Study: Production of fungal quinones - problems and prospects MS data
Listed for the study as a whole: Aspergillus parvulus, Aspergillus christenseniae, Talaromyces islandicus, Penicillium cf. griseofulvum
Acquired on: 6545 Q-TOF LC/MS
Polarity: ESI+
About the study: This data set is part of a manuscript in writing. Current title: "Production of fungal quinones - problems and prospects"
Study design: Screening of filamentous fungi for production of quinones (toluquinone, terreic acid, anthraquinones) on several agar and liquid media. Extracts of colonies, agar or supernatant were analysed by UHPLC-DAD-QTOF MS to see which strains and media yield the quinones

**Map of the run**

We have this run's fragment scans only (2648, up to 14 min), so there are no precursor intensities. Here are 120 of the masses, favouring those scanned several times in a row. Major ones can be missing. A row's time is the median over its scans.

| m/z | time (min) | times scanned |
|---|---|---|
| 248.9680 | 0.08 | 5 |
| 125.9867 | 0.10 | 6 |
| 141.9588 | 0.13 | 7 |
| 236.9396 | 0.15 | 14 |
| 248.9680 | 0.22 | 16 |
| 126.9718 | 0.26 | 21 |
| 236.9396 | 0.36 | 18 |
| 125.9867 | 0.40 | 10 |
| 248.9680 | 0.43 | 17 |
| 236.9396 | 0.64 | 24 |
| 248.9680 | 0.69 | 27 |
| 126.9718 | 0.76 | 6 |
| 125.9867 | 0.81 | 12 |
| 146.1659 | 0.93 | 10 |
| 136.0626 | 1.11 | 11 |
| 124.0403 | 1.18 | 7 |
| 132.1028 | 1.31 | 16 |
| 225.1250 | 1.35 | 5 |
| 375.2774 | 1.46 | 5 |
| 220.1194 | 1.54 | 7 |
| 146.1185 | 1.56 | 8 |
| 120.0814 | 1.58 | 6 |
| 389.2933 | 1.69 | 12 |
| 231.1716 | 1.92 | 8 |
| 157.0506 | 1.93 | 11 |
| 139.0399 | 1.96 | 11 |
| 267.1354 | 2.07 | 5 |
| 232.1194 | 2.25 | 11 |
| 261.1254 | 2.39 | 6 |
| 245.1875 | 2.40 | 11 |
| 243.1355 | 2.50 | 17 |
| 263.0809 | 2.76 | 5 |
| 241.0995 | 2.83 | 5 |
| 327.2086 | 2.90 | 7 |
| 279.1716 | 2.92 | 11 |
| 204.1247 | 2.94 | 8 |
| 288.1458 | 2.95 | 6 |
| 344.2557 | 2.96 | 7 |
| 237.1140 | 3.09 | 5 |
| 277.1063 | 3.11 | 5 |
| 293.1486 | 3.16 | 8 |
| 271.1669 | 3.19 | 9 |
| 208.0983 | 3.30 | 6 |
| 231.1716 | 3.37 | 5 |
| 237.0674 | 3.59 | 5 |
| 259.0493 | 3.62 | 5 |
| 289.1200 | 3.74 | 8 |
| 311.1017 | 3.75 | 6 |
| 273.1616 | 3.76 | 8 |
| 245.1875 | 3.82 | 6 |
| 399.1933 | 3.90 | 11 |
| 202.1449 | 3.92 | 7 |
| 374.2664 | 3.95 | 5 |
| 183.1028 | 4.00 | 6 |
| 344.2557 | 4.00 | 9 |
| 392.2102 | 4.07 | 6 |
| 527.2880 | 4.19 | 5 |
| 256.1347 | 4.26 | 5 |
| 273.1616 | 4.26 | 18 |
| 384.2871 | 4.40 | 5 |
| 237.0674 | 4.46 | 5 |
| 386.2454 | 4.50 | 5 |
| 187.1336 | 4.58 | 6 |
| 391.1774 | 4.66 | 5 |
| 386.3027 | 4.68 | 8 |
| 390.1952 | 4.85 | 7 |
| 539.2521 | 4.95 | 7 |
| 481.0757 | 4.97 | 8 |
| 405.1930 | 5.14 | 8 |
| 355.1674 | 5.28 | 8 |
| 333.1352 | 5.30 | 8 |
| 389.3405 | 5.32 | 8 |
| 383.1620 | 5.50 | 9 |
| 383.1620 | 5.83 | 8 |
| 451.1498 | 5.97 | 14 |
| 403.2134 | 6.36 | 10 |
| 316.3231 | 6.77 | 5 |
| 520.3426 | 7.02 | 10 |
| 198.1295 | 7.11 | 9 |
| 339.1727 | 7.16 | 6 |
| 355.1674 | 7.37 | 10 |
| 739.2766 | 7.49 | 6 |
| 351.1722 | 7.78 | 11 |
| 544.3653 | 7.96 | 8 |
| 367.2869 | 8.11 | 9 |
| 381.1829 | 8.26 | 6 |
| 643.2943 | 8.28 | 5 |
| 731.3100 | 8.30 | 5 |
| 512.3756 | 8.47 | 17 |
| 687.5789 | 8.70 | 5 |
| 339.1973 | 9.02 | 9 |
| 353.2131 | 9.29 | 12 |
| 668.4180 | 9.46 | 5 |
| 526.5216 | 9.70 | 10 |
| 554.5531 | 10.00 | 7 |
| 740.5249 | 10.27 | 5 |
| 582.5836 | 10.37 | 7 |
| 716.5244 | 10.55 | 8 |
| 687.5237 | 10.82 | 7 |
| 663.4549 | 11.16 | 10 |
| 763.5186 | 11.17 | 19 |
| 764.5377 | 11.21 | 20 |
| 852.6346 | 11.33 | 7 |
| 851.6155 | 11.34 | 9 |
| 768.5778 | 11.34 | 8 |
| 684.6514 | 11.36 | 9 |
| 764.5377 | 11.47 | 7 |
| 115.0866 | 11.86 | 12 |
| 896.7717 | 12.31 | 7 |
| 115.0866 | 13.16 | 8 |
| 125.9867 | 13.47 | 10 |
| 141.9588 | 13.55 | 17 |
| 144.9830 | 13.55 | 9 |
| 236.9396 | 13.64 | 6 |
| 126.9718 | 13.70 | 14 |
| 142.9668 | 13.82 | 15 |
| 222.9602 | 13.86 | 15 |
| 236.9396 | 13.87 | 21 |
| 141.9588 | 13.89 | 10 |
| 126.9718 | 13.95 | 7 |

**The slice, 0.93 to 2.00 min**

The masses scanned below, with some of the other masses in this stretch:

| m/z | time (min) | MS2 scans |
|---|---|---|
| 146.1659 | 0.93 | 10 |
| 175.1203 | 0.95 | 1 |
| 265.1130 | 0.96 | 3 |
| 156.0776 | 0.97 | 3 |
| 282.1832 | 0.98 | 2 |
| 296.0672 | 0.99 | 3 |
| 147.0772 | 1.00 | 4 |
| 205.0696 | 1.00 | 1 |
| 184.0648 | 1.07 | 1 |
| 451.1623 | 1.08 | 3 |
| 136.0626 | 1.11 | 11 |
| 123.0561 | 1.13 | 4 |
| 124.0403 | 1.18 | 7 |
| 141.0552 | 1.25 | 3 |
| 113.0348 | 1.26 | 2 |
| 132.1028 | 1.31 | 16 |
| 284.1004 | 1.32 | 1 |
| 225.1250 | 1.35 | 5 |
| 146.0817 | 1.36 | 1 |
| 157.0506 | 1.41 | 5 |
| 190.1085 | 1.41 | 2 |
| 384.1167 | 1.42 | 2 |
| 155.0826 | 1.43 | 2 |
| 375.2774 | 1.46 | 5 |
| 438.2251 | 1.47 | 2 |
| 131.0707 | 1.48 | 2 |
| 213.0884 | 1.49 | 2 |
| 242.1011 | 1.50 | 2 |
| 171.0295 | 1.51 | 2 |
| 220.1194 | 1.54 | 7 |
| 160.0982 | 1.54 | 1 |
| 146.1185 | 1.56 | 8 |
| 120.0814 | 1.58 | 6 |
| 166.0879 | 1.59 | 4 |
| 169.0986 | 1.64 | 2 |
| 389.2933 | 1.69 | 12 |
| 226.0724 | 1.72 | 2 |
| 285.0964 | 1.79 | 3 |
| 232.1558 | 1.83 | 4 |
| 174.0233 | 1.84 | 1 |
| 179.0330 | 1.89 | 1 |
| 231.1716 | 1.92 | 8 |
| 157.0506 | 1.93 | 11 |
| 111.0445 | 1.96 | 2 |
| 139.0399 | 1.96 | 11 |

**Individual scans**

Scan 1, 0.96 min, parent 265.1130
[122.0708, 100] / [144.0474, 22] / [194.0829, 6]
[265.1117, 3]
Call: Ion formula C12H17N4OS+; adduct and structure open. Class: Diazines.

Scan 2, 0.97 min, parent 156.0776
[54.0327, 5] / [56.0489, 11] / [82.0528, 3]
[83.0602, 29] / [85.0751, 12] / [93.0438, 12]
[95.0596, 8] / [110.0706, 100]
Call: Putatively histidine (C6H9N3O2, [M+H]+): C(=O)(O)C(N)Cc1cnc[nH]1. Compound class: Organic acids and derivatives / Carboxylic acids and derivatives.

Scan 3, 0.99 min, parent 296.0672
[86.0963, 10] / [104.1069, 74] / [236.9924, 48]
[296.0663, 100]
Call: Best structure, with high confidence: Glycero-3-phosphocholine, C[N+](C)(C)CCOP(=O)([O-])OCC(O)CO (C8H20NO6P, [M+K]+). Class: Glycerophospholipids.
Ranked candidates for C8H20NO6P [M+K]+: Glycero-3-phosphocholine, C[N+](C)(C)CCOP(=O)([O-])OCC(O)CO 95% | other 5%

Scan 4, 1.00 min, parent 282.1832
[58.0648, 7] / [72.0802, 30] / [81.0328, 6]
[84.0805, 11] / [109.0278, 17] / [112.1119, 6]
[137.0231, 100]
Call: Ion C14H24N3O3+, likely [M+H]+ of C14H23N3O3; structure open. Class: Benzene and substituted derivatives.
Ranked candidates for C14H23N3O3 [M+H]+: N-[3-(4-aminobutylamino)propyl]-2,3-dihydroxybenzamide, NCCCCNCCCNC(=O)c1cccc(O)c1O 9% | N-[3-(4-aminobutylamino)propyl]-3,4-dihydroxybenzamide, NCCCCNCCCNC(=O)c1ccc(O)c(O)c1 9% | NCCCCNCCCNC(=O)c1cc(O)ccc1O (in silico) 6% | NCCCNCCCCNC(=O)c1cc(O)ccc1O (in silico) 3% | other 73%

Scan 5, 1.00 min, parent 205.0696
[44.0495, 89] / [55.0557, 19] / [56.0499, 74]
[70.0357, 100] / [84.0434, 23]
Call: Best ion formula, uncertain: C6H14NaO6+. This scan alone may not settle the call. Much of the strong signal is not assigned to this ion.

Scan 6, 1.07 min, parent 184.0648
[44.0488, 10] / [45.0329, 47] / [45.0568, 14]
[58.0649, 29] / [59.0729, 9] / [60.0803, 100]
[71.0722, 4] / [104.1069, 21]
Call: Mass differences fit SO3 to 104.1069. [M]+ of C5H14NO4S, probably choline sulfate, C[N+](C)(C)CCOS(=O)(=O)[O-]. Class: Organic sulfuric acids and derivatives.
Ranked candidates for C5H13NO4S [M]+: choline sulfate, C[N+](C)(C)CCOS(=O)(=O)[O-] 83% | other 17%

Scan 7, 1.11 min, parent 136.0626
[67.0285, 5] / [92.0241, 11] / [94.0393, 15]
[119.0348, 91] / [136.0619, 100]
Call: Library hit: Adenine; C5H5N5; [M+H]+; Nc1ncnc2[nH]cnc12. Belongs to Organoheterocyclic compounds > Imidazopyrimidines.

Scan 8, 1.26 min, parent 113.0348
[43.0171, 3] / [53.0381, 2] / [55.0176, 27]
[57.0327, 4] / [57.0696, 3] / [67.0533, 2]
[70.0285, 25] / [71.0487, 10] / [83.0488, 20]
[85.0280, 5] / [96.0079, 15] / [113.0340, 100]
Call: Ion C4H5N2O2+, likely [M+H]+ of C4H4N2O2; structure open.
Ranked candidates for C4H4N2O2 [M+H]+: Uracil, O=c1cc[nH]c(=O)[nH]1 19% | other 81%

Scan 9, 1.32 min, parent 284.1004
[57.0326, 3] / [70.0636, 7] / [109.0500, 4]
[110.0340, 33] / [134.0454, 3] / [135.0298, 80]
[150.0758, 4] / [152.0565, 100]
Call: Ion C10H14N5O5+, likely [M+H]+ of C10H13N5O5; structure open. Class: Purine nucleosides.
Ranked candidates for C10H13N5O5 [M+H]+: Guanosine, Nc1nc2c(ncn2C2OC(CO)C(O)C2O)c(=O)[nH]1 41% | other 59%

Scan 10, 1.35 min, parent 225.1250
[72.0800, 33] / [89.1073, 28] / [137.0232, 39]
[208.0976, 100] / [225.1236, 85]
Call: Ion C11H17N2O3+, likely [M+H]+ of C11H16N2O3; structure open. Class: Benzene and substituted derivatives.
Ranked candidates for C11H16N2O3 [M+H]+: N-(4-aminobutyl)-2,5-dihydroxybenzamide, NCCCCNC(=O)c1cc(O)ccc1O 25% | N-(4-aminobutyl)-2,4-dihydroxybenzamide, NCCCCNC(=O)c1ccc(O)cc1O (in silico) 5% | Aminochelin, NCCCCNC(=O)c1cccc(O)c1O 4% | other 66%

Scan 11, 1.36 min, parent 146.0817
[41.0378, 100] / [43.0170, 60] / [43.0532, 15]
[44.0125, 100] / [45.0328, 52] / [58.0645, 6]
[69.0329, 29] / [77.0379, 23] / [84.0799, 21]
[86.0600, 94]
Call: Ion C6H12NO3+, likely [M+H]+ of C6H11NO3; structure open.
Ranked candidates for C6H11NO3 [M+H]+: 4-acetamidobutanoate, CC(=O)NCCCC(=O)O 21% | other 79%

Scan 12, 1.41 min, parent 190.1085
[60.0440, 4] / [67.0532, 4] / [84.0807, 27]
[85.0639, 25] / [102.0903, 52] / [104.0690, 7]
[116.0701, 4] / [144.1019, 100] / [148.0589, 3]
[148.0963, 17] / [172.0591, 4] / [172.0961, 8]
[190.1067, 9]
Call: Ion formula C8H16NO4+; adduct and structure open.

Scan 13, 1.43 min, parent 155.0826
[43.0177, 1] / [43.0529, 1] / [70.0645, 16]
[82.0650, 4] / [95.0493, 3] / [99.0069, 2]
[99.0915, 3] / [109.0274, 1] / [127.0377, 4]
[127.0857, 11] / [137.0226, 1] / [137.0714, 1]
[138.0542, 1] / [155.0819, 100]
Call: Mass differences fit CO to 127.0857. [M+H]+ of C7H10N2O2; probably Cyclo-prolylglycine, O=C1NCC(=O)N2CCCC12 or a near isomer. Class: Carboxylic acids and derivatives.

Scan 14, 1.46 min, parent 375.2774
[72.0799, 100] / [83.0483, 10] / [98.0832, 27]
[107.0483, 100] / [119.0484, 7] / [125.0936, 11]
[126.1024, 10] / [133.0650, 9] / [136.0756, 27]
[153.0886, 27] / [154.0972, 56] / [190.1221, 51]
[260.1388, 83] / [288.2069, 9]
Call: Best ion formula, uncertain: C21H35N4O2+. This scan alone may not settle the call.

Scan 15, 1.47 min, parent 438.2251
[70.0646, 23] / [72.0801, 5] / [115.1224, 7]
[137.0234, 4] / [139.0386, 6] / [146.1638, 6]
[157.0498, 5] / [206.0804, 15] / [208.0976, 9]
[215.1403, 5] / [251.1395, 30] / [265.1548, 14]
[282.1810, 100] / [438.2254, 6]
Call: Small ions: 146.1638 C7H20N3+, 115.1224 C6H15N2+, 72.0801 C4H10N+, 70.0646 C4H8N+. Formula candidates: C21H32N3O7+, score 0.13.

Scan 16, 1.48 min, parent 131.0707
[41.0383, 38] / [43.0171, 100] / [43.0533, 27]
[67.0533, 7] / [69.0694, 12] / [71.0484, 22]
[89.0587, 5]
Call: Level 2: Mevalolactone | C6H10O3 | [M+H]+ | CC1(O)CCOC(=O)C1. Class: Lactones.

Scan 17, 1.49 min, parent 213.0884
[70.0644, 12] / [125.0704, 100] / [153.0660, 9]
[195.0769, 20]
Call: Mass differences fit H2O to 195.0769. [M+H]+ of C9H12N2O4; a weak lead is O=C(O)CC1NC(=O)C2CCCN2C1=O or something close to it. Class: Carboxylic acids and derivatives.

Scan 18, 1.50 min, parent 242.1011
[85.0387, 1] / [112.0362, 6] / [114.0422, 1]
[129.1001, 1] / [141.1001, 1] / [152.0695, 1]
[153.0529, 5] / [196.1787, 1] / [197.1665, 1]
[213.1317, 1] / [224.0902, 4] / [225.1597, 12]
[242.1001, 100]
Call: Ion formula C9H17NNaO5+; adduct and structure open. This ion alone may not settle the call.

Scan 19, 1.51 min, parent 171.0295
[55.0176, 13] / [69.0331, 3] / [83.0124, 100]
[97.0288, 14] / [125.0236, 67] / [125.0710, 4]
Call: Ion formula C7H7O5+; adduct and structure open.

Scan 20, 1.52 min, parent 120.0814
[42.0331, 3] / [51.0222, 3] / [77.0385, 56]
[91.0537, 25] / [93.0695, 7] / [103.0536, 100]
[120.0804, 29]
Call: Ion formula C8H10N+; adduct and structure open.

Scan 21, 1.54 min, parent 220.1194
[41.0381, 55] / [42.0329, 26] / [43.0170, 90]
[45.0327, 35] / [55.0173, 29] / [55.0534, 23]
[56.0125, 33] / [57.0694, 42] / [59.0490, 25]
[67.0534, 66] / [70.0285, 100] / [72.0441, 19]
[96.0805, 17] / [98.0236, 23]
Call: C9H17NO5, seen as [M+H]+. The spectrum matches pantothenic acid, CC(C)(CO)C(O)C(=O)NCCC(=O)O (MSI level 2). (Organooxygen compounds)

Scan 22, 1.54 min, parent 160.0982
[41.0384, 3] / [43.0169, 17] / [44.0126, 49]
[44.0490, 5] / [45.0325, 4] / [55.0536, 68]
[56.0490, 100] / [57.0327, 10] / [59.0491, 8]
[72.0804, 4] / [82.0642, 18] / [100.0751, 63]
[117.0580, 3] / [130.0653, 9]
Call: Mass differences fit C2H4O2 to 100.0751. [M+H]+ of C7H13NO3, probably C2:0 N-Acyl 5-aminovaleric acid, CC(=O)NCCCCC(=O)O. Class: Fatty Acyls.
Ranked candidates for C7H13NO3 [M+H]+: C2:0 N-Acyl 5-aminovaleric acid, CC(=O)NCCCCC(=O)O 77% | other 23%

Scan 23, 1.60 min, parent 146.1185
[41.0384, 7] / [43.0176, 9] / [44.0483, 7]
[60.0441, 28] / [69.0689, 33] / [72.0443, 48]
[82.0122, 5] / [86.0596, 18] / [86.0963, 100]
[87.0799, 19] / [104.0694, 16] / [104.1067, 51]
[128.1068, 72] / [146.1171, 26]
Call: Ion formula C7H16NO2+; adduct and structure open.

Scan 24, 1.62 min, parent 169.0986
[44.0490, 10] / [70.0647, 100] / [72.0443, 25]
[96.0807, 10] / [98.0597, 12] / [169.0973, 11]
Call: [M+H]+ of C8H12N2O2; best candidate, uncertain: Cyclo(-Ala-Pro), CC1N=C(O)C2CCCN2C1=O. Class: Carboxylic acids and derivatives.
Ranked candidates for C8H12N2O2 [M+H]+: Cyclo(-Ala-Pro), CC1N=C(O)C2CCCN2C1=O 67% | other 33%

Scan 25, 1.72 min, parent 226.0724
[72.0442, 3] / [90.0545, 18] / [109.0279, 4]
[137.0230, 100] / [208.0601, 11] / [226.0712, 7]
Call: Ion C10H12NO5+, likely [M+H]+ of C10H11NO5; structure open.
Ranked candidates for C10H11NO5 [M+H]+: Peniginseng B, O=C(O)CCNC(=O)c1ccc(O)c(O)c1 13% | other 87%

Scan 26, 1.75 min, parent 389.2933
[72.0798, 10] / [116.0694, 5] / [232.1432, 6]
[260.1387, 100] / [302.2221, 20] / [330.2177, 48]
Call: Mass differences fit C3H9N to 330.2177. Best ion formula, uncertain: C22H37N4O2+.

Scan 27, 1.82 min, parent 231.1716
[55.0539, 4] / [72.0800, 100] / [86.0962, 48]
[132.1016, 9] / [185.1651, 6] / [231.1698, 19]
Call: Level 2: ValylIsoleucine | C11H22N2O3 | [M+H]+ | C(=O)(NC(C(=O)O)C(C)CC)C(N)C(C)C Regioisomers cannot be ruled out by MS2. Class: Carboxylic acids and derivatives.

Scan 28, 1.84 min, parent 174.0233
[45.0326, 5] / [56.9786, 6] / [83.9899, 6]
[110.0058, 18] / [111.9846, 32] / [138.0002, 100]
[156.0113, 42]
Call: Mass differences fit H2O to 156.0113, 2 H2O to 138.0002, CH2O2 + H2O to 110.0058. [M+H]+ of C6H7NO3S, probably 2-(1-hydroxyethyl)-1,3-thiazole-4-carboxylic acid, CC(O)c1nc(C(=O)O)cs1. Class: Azoles.
Ranked candidates for C6H7NO3S [M+H]+: 2-(1-hydroxyethyl)-1,3-thiazole-4-carboxylic acid, CC(O)c1nc(C(=O)O)cs1 77% | other 23%

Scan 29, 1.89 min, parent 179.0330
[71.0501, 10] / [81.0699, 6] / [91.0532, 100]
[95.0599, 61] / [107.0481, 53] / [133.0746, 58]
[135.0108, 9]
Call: Ion C7H8NaO4+, likely [M+Na]+ of C7H8O4; structure open. This ion alone may not settle the call.

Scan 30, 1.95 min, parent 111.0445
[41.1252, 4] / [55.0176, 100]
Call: Ion C6H7O2+, likely [M+H]+ of C6H6O2; structure open. This scan alone may not settle the call.
Ranked candidates for C6H6O2 [M+H]+: 2-Acetylfuran, CC(=O)c1ccco1 29% | 3-ethenoxyfuran, C=COc1ccoc1 4% | other 67%

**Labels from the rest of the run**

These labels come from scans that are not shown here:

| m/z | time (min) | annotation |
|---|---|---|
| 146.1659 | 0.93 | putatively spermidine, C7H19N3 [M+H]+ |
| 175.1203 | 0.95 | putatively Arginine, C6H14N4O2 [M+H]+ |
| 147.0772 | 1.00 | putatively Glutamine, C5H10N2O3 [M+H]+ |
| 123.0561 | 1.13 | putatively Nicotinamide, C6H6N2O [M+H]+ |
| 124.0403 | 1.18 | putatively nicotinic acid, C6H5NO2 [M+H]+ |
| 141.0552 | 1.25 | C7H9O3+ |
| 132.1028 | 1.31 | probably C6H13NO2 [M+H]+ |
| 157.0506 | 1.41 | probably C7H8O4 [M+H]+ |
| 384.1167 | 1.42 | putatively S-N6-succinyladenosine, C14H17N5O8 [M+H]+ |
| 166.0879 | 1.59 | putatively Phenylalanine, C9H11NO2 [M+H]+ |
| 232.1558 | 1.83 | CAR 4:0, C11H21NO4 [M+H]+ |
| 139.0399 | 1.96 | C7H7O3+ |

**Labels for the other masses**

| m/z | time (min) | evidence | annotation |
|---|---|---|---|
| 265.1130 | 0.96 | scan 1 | C12H17N4OS+ |
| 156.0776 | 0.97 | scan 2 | putatively histidine, C6H9N3O2 [M+H]+ |
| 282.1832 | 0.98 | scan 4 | probably C14H23N3O3 [M+H]+ |
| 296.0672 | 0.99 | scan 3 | Glycero-3-phosphocholine, C8H20NO6P [M+K]+ |
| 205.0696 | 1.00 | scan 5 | tentatively C6H14NaO6+ (the spectrum may be mixed) |
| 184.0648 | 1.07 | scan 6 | likely choline sulfate, C5H14NO4S [M]+ |
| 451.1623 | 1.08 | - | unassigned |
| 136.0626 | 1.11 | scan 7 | putatively Adenine, C5H5N5 [M+H]+ |
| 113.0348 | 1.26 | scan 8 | probably C4H4N2O2 [M+H]+ |
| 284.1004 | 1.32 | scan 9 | probably C10H13N5O5 [M+H]+ |
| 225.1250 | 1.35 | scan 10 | probably C11H16N2O3 [M+H]+ |
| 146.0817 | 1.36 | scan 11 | probably C6H11NO3 [M+H]+ |
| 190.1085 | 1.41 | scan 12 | C8H16NO4+ |
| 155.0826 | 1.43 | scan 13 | likely Cyclo-prolylglycine or an isomer, C7H10N2O2 [M+H]+ |
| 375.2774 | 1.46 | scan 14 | tentatively C21H35N4O2+ |
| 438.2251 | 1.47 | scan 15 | unassigned |
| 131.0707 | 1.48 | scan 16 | putatively Mevalolactone, C6H10O3 [M+H]+ |
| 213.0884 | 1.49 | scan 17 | tentatively O=C(O)CC1NC(=O)C2CCCN2C1=O or an isomer, C9H12N2O4 [M+H]+ |
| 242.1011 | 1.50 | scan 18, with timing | probably [M+Na]+ of the molecule that gives 220.1194 (putatively pantothenic acid) |
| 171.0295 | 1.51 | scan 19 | C7H7O5+ |
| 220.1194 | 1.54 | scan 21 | putatively pantothenic acid, C9H17NO5 [M+H]+ |
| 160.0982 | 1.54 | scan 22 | likely C2:0 N-Acyl 5-aminovaleric acid, C7H13NO3 [M+H]+ |
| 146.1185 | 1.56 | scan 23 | C7H16NO2+ |
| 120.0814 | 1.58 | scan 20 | C8H10N+ |
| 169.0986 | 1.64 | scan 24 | tentatively Cyclo(-Ala-Pro), C8H12N2O2 [M+H]+ |
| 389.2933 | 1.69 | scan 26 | tentatively C22H37N4O2+ |
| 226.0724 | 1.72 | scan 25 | probably C10H11NO5 [M+H]+ |
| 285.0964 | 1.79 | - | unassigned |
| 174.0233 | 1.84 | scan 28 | likely 2-(1-hydroxyethyl)-1,3-thiazole-4-carboxylic acid, C6H7NO3S [M+H]+ |
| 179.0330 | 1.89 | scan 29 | probably C7H8O4 [M+Na]+ |
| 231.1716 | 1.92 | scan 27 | putatively ValylIsoleucine or an isomer, C11H22N2O3 [M+H]+ |
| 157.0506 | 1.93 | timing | probably [M+H]+ of the molecule that gives 179.0330 (C7H8O4) |
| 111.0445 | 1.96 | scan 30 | probably C6H6O2 [M+H]+ |

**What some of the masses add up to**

- At 1.54 min, 2 masses probably come from one molecule, putatively pantothenic acid (C9H17NO5): 220.1194 [M+H]+ and 242.1011 [M+Na]+.
- At 1.89 min, 2 masses probably come from one molecule, C7H8O4: 179.0330 [M+Na]+ and 157.0506 [M+H]+.